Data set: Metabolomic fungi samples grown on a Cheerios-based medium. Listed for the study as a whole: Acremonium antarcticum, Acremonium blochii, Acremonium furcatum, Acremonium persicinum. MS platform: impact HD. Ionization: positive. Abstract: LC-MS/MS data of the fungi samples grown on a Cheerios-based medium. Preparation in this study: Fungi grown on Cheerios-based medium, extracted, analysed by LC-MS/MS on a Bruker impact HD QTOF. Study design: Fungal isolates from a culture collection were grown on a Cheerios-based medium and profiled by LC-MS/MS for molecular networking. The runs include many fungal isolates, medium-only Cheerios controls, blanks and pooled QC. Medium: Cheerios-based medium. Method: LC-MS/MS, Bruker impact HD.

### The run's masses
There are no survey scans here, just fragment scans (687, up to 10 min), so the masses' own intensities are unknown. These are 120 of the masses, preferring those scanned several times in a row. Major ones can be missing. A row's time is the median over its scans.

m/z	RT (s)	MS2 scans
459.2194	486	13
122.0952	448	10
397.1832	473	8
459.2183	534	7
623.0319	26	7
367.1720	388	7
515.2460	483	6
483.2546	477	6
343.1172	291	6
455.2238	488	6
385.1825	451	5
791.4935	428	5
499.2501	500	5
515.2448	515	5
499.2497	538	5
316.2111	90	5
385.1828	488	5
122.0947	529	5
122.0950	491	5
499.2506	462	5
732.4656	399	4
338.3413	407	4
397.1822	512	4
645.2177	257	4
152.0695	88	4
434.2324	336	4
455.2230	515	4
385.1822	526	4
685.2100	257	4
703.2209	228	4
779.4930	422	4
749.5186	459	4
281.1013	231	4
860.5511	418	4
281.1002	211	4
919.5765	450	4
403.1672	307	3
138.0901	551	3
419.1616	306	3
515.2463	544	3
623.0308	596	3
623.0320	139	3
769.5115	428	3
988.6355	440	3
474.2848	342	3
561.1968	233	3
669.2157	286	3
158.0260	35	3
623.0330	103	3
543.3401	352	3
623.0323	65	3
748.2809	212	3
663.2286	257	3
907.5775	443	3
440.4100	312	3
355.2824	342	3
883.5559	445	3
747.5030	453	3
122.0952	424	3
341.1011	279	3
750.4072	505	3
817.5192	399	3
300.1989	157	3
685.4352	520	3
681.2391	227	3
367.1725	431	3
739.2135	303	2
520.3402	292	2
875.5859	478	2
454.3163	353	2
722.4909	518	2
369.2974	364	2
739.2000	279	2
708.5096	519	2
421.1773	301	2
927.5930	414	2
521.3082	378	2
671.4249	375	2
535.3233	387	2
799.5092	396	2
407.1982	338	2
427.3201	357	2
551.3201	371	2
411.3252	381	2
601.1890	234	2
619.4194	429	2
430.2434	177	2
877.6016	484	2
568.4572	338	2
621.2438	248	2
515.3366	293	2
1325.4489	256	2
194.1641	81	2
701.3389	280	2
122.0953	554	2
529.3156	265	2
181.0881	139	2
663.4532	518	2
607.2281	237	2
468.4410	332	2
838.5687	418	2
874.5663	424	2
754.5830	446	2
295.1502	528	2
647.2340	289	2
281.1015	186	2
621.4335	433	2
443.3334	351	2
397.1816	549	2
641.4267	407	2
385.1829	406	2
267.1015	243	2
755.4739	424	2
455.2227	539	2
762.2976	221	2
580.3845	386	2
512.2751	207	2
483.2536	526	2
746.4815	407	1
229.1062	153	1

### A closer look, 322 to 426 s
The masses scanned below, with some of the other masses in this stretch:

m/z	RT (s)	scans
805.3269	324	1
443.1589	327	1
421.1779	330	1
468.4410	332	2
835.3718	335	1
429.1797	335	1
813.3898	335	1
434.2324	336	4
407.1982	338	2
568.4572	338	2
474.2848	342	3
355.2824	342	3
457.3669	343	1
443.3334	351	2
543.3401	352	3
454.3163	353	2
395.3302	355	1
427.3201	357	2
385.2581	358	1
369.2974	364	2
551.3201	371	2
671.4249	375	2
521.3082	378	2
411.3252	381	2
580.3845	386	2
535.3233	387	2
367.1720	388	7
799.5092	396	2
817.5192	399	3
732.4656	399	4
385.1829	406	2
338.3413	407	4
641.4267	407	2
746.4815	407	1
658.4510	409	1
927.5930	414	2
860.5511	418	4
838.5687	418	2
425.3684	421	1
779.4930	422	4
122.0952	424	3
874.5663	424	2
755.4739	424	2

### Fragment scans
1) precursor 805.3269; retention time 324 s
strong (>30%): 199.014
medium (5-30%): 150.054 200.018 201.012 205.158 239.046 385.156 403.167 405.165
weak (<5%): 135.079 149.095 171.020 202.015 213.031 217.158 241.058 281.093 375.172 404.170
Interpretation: Tentative composition C46H55Cl2O8+. This ion alone may not settle the call.
Peaks:
- 149.095 C10H13O+
- 199.014 C9H8ClO3+
- 239.046 C12H12ClO3+
- 375.172 C28H23O+
- 385.156 C29H21O+
- 403.167 C29H23O2+

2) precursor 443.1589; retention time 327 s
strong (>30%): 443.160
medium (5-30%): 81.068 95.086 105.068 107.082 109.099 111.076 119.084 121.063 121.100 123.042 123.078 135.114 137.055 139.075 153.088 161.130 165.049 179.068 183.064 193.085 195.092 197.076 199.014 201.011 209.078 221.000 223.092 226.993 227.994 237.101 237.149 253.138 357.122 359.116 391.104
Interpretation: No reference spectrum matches. No confident formula. Fragments with one fitting formula: 139.075 C8H11O2+, 121.100 C9H13+, 119.084 C9H11+, 105.068 C8H9+, 95.086 C7H11+.

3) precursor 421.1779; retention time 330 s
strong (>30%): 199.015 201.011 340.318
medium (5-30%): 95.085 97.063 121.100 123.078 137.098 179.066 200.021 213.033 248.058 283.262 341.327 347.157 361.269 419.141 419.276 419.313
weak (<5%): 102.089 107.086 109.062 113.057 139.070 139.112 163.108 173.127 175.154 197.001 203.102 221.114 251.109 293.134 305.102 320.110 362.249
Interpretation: C23H30ClO5+; most likely C23H29ClO5 as [M+H]+. No structure assigned. Much of the strong signal is not assigned to this ion.

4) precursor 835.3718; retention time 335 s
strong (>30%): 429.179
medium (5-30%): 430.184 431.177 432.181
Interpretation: Tentatively Ilicicolin C, CC(=CCc1c(O)c(Cl)c(C)c(C=O)c1O)CCC1(C)C(C)CCC(=O)C1C or a related isomer (C23H31ClO4, [2M+Na]+). Likely class: Prenol lipids. This ion alone may not settle the call.

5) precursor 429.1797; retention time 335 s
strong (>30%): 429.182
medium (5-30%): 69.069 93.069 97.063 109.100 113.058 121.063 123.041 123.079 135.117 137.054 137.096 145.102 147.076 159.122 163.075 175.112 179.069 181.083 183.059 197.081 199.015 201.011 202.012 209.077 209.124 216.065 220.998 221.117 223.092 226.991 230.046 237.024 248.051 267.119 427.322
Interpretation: Elutes with scan 4, and together they fit one molecule, C23H31ClO4, as [2M+Na]+ there and [M+Na]+ here. Going by this scan only: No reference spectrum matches. No confident formula. Fragments with one fitting formula: 159.122 C6H15N4O+, 137.096 C9H13O+, 109.100 C8H13+, 93.069 C7H9+, 69.069 C5H9+.

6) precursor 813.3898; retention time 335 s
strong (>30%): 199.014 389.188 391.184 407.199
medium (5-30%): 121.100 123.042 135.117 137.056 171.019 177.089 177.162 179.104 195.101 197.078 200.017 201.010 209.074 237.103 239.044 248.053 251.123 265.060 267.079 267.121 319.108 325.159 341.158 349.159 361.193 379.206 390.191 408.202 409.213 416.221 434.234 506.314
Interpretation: Appears at about the same time as scan 4, and the two masses fit one molecule, C23H31ClO4, as [2M+Na]+ there and [2M+H]+ here. So this ion is probably C46H63Cl2O8+.
Peaks:
- 121.100 C9H13+
- 171.019 C8H8ClO2+
- 177.089 C11H13O2+
- 177.162 C13H21+
- 195.101 C11H15O3+
- 199.014 C9H8ClO3+
- 237.103 C14H18ClO+
- 239.044 C12H12ClO3+
- 265.060 C14H14ClO3+
- 267.079 C20H11O+
- 267.121 C14H19O5+
- 341.158 C17H25O7+
- 361.193 C28H25+
- 389.188 C29H25O+
- 391.184 C19H32ClO6+
- 407.199 C29H27O2+
- 416.221 C23H38Cl2O2+•
- 434.234 C29H35ClO+•

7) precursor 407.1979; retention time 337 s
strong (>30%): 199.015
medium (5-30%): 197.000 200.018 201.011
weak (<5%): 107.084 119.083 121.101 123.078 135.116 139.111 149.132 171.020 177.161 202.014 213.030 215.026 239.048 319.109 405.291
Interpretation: Comes out with scan 4, and the two masses fit one molecule, C23H31ClO4, as [2M+Na]+ there and [M+H]+ here. The ion is then C23H32ClO4+.
Peaks:
- 199.015 C9H8ClO3+
- 213.030 C10H10ClO3+

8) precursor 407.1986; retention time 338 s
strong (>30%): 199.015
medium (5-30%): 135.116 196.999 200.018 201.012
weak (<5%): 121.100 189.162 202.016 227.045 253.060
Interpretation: Comes out with scan 4, and the two masses fit one molecule, C23H31ClO4, as [2M+Na]+ there and [M+H]+ here. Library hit: Ilicicolin C; C23H31ClO4; [M+H]+; CC(=CCc1c(O)c(Cl)c(C)c(C=O)c1O)CCC1(C)C(C)CCC(=O)C1C.
Peaks:
- 121.100 C9H13+
- 135.116 C10H15+
- 196.999 C9H6ClO3+
- 199.015 C9H8ClO3+ (*Cc1c(O)c(Cl)c(C)c(C=O)c1O)

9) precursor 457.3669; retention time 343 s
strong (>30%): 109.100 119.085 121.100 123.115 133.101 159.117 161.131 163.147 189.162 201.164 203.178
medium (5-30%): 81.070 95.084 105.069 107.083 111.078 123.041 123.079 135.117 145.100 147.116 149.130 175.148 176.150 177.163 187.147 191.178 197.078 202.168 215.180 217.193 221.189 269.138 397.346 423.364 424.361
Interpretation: Composition C30H49O3+; not identified further. Likely class: Prenol lipids.
Peaks:
- 81.070 C6H9+
- 95.084 C7H11+
- 105.069 C8H9+
- 109.100 C8H13+
- 119.085 C9H11+
- 121.100 C9H13+
- 123.079 C8H11O+
- 123.115 C9H15+
- 133.101 C10H13+
- 145.100 C11H13+
- 147.116 C11H15+
- 159.117 C12H15+
- 161.131 C12H17+
- 163.147 C12H19+
- 175.148 C13H19+
- 187.147 C14H19+
- 189.162 C14H21+
- 191.178 C14H23+
- 203.178 C15H23+
- 217.193 C16H25+
- 221.189 C15H25O+

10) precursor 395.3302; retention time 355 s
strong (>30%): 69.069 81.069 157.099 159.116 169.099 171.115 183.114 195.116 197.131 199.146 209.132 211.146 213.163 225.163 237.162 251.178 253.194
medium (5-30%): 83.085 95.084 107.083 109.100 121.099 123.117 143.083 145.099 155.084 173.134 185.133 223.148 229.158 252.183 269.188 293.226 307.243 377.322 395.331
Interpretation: Composition C28H43O+; not identified further. Likely class: Steroids and steroid derivatives.
Peaks:
- 69.069 C5H9+
- 81.069 C6H9+
- 83.085 C6H11+
- 95.084 C7H11+
- 109.100 C8H13+
- 121.099 C9H13+
- 123.117 C9H15+
- 145.099 C11H13+
- 155.084 C12H11+
- 157.099 C12H13+
- 159.116 C12H15+
- 169.099 C13H13+
- 171.115 C13H15+
- 195.116 C15H15+
- 197.131 C15H17+
- 199.146 C15H19+
- 209.132 C16H17+
- 211.146 C16H19+
- 225.163 C17H21+
- 229.158 C16H21O+
- 237.162 C18H21+
- 251.178 C19H23+
- 253.194 C19H25+
- 269.188 C19H25O+
- 395.331 C28H43O+ (precursor)
Structure candidates, most likely first:
- Cerevisterol, CC(C)C(C)C=CC(C)C1CCC2C3=CC(O)C4(O)CC(O)CCC4(C)C3CCC21C as [M+H-2H2O]+ (17%)
- ergosta-5,7,22,24(28)-tetraen-3beta-ol, C=C(C=CC(C)C1CCC2C3=CC=C4CC(O)CCC4(C)C3CCC21C)C(C)C as [M+H]+ (14%)
- 2beta,3beta,12alpha-trihydroxyergosta-7,22-diene, CC(C)C(C)C=CC(C)C1CCC2C3=CCC4CC(O)C(O)CC4(C)C3CC(O)C21C as [M+H-2H2O]+ (6%)
- other (63%)

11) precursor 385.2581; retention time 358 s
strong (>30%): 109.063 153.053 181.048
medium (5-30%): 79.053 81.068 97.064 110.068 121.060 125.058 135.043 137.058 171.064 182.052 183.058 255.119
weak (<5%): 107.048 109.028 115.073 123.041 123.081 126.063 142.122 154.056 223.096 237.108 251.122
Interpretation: C21H37O6+; most likely C21H36O6 as [M+H]+. No structure assigned.
Peaks:
- 79.053 C6H7+
- 81.068 C6H9+
- 97.064 C6H9O+
- 107.048 C7H7O+
- 125.058 C7H9O2+
- 135.043 C8H7O2+
- 137.058 C8H9O2+
- 153.053 C8H9O3+
- 171.064 C8H11O4+
- 181.048 C9H9O4+
Structure candidates for C21H36O6 [M+H]+, most likely first:
- tributyl cyclohexane-1,2,3-tricarboxylate, CCCCOC(=O)C1CCCC(C(=O)OCCCC)C1C(=O)OCCCC (11%)
- tributyl cyclohexane-1,2,4-tricarboxylate, CCCCOC(=O)C1CCC(C(=O)OCCCC)C(C(=O)OCCCC)C1 (7%)
- tributyl cyclohexane-1,3,5-tricarboxylate, CCCCOC(=O)C1CC(C(=O)OCCCC)CC(C(=O)OCCCC)C1 (4%)
- tris(2-methylpropyl) cyclohexane-1,2,3-tricarboxylate, CC(C)COC(=O)C1CCCC(C(=O)OCC(C)C)C1C(=O)OCC(C)C (3%)
- other (75%)

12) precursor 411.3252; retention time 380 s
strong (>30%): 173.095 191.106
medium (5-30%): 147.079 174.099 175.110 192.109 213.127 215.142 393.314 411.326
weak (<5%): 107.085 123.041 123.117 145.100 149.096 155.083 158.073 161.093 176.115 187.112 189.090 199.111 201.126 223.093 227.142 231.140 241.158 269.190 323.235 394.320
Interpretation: C28H43O2+; most likely C28H42O2 as [M+H]+. No structure assigned. Likely class: Steroids and steroid derivatives.
Peaks:
- 145.100 C11H13+
- 147.079 C10H11O+
- 173.095 C12H13O+
- 175.110 C12H15O+
- 191.106 C12H15O2+
- 215.142 C15H19O+
- 411.326 C28H43O2+ (precursor)
Structure candidates, most likely first:
- C=C(CCC(C)C1CCC2C3=C(CCC21C)C1(C)CCC(O)CC1=CC3=O)C(C)C as [M+H]+ (in silico) (18%)
- Ergosterol peroxide, CC(C)C(C)C=CC(C)C1CCC2C1(C)CCC1C23C=CC2(CC(O)CCC12C)OO3 as [M+H-H2O]+ (13%)
- other (69%)

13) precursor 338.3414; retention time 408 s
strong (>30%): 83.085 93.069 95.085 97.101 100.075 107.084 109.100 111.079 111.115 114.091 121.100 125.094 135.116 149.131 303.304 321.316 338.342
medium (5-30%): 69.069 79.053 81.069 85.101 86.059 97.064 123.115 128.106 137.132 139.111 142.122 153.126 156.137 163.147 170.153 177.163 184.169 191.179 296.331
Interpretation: C22H43NO, seen as [M+H]+: FA 22:1 amide. Class: fatty acid amide.
Peaks:
- 69.069 C5H9+
- 81.069 C6H9+
- 83.085 C6H11+
- 85.101 C6H13+
- 86.059 C4H8NO+
- 93.069 C7H9+
- 95.085 C7H11+
- 97.064 C6H9O+
- 97.101 C7H13+
- 100.075 C5H10NO+
- 107.084 C8H11+
- 109.100 C8H13+
- 111.079 C7H11O+
- 111.115 C8H15+
- 114.091 C6H12NO+
- 121.100 C9H13+
- 123.115 C9H15+
- 125.094 C8H13O+
- 128.106 C7H14NO+
- 135.116 C10H15+
- 137.132 C10H17+
- 139.111 C9H15O+
- 142.122 C8H16NO+
- 149.131 C11H17+
- 153.126 C10H17O+
- 156.137 C9H18NO+
- 163.147 C12H19+
- 170.153 C10H20NO+
- 184.169 C11H22NO+
- 338.342 C22H44NO+ (precursor)

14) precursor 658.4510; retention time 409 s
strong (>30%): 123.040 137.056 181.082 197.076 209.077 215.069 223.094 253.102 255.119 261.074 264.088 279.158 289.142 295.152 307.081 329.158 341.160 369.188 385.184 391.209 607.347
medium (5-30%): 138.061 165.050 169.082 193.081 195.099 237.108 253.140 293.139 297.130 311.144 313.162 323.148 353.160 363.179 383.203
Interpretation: Tentative composition C35H64NO10+. This ion alone may not settle the call.

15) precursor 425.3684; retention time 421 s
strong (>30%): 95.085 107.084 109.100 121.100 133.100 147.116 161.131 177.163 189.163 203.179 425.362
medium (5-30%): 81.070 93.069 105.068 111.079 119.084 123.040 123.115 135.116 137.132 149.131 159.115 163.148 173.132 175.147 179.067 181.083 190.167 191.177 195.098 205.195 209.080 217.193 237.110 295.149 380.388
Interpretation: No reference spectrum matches. No confident formula. Fragments with one fitting formula: 161.131 C12H17+, 159.115 C12H15+, 149.131 C11H17+, 147.116 C11H15+, 137.132 C10H17+, 135.116 C10H15+, 133.100 C10H13+, 121.100 C9H13+, 119.084 C9H11+, 111.079 C7H11O+, 109.100 C8H13+, 107.084 C8H11+, 105.068 C8H9+, 95.085 C7H11+, 93.069 C7H9+, 81.070 C6H9+.

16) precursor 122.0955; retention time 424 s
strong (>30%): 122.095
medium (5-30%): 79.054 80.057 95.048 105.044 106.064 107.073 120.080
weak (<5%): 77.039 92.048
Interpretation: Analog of 3,5-Dimethylpyridine (Cc1cncc(C)c1); mass difference +14.0157, +CH2. Likely C8H11N, observed as [M+H]+. Probably one more CH2 (methylated form or homolog); the site is not known. The link is tentative.
Peaks:
- 79.054 C6H7+ (loss of C2H5N)
- 92.048 C6H6N+ (loss of C2H6)
- 106.064 C7H8N+ (loss of CH4)
- 107.073 C7H9N+•
- 122.095 C8H12N+ (precursor)

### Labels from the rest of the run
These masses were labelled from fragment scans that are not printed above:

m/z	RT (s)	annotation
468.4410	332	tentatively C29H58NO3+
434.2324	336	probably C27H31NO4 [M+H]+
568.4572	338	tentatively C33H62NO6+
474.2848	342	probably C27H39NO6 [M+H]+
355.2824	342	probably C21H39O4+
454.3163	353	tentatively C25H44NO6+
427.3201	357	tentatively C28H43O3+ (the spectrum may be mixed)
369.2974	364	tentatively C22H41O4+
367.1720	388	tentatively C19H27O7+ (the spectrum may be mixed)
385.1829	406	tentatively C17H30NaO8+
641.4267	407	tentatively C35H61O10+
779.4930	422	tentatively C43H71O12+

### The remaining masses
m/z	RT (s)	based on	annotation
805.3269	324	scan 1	tentatively C46H55Cl2O8+
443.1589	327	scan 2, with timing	probably [M+Na]+ of the molecule that gives 421.1779 (C23H29ClO5)
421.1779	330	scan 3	probably C23H29ClO5 [M+H]+ (the spectrum may be mixed)
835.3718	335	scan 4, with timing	probably [2M+Na]+ of the molecule that gives 407.1982 (putatively Ilicicolin C)
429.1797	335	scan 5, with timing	probably [M+Na]+ of the molecule that gives 407.1982 (putatively Ilicicolin C)
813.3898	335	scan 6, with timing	probably [2M+H]+ of the molecule that gives 407.1982 (putatively Ilicicolin C)
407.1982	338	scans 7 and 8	putatively Ilicicolin C, C23H31ClO4 [M+H]+
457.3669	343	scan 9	C30H49O3+
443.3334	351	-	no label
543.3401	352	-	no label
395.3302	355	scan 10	C28H43O+
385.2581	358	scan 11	probably C21H36O6 [M+H]+
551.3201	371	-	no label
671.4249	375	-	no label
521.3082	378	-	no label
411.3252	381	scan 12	probably C28H42O2 [M+H]+
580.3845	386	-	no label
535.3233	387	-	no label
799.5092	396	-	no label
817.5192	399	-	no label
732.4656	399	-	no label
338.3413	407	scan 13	putatively FA 22:1 amide, C22H43NO [M+H]+, usually a lab contaminant
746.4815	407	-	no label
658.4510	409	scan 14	tentatively C35H64NO10+
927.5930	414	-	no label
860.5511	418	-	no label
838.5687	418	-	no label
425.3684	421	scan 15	no label
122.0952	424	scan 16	probably C8H11N [M+H]+
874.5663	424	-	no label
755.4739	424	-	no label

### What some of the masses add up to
- At 330 s, 2 masses probably come from one molecule, C23H29ClO5: 421.1779 [M+H]+ and 443.1589 [M+Na]+.
- At 338 s, 4 masses probably come from one molecule, putatively Ilicicolin C (C23H31ClO4): 407.1982 [M+H]+, 429.1797 [M+Na]+, 813.3898 [2M+H]+ and 835.3718 [2M+Na]+.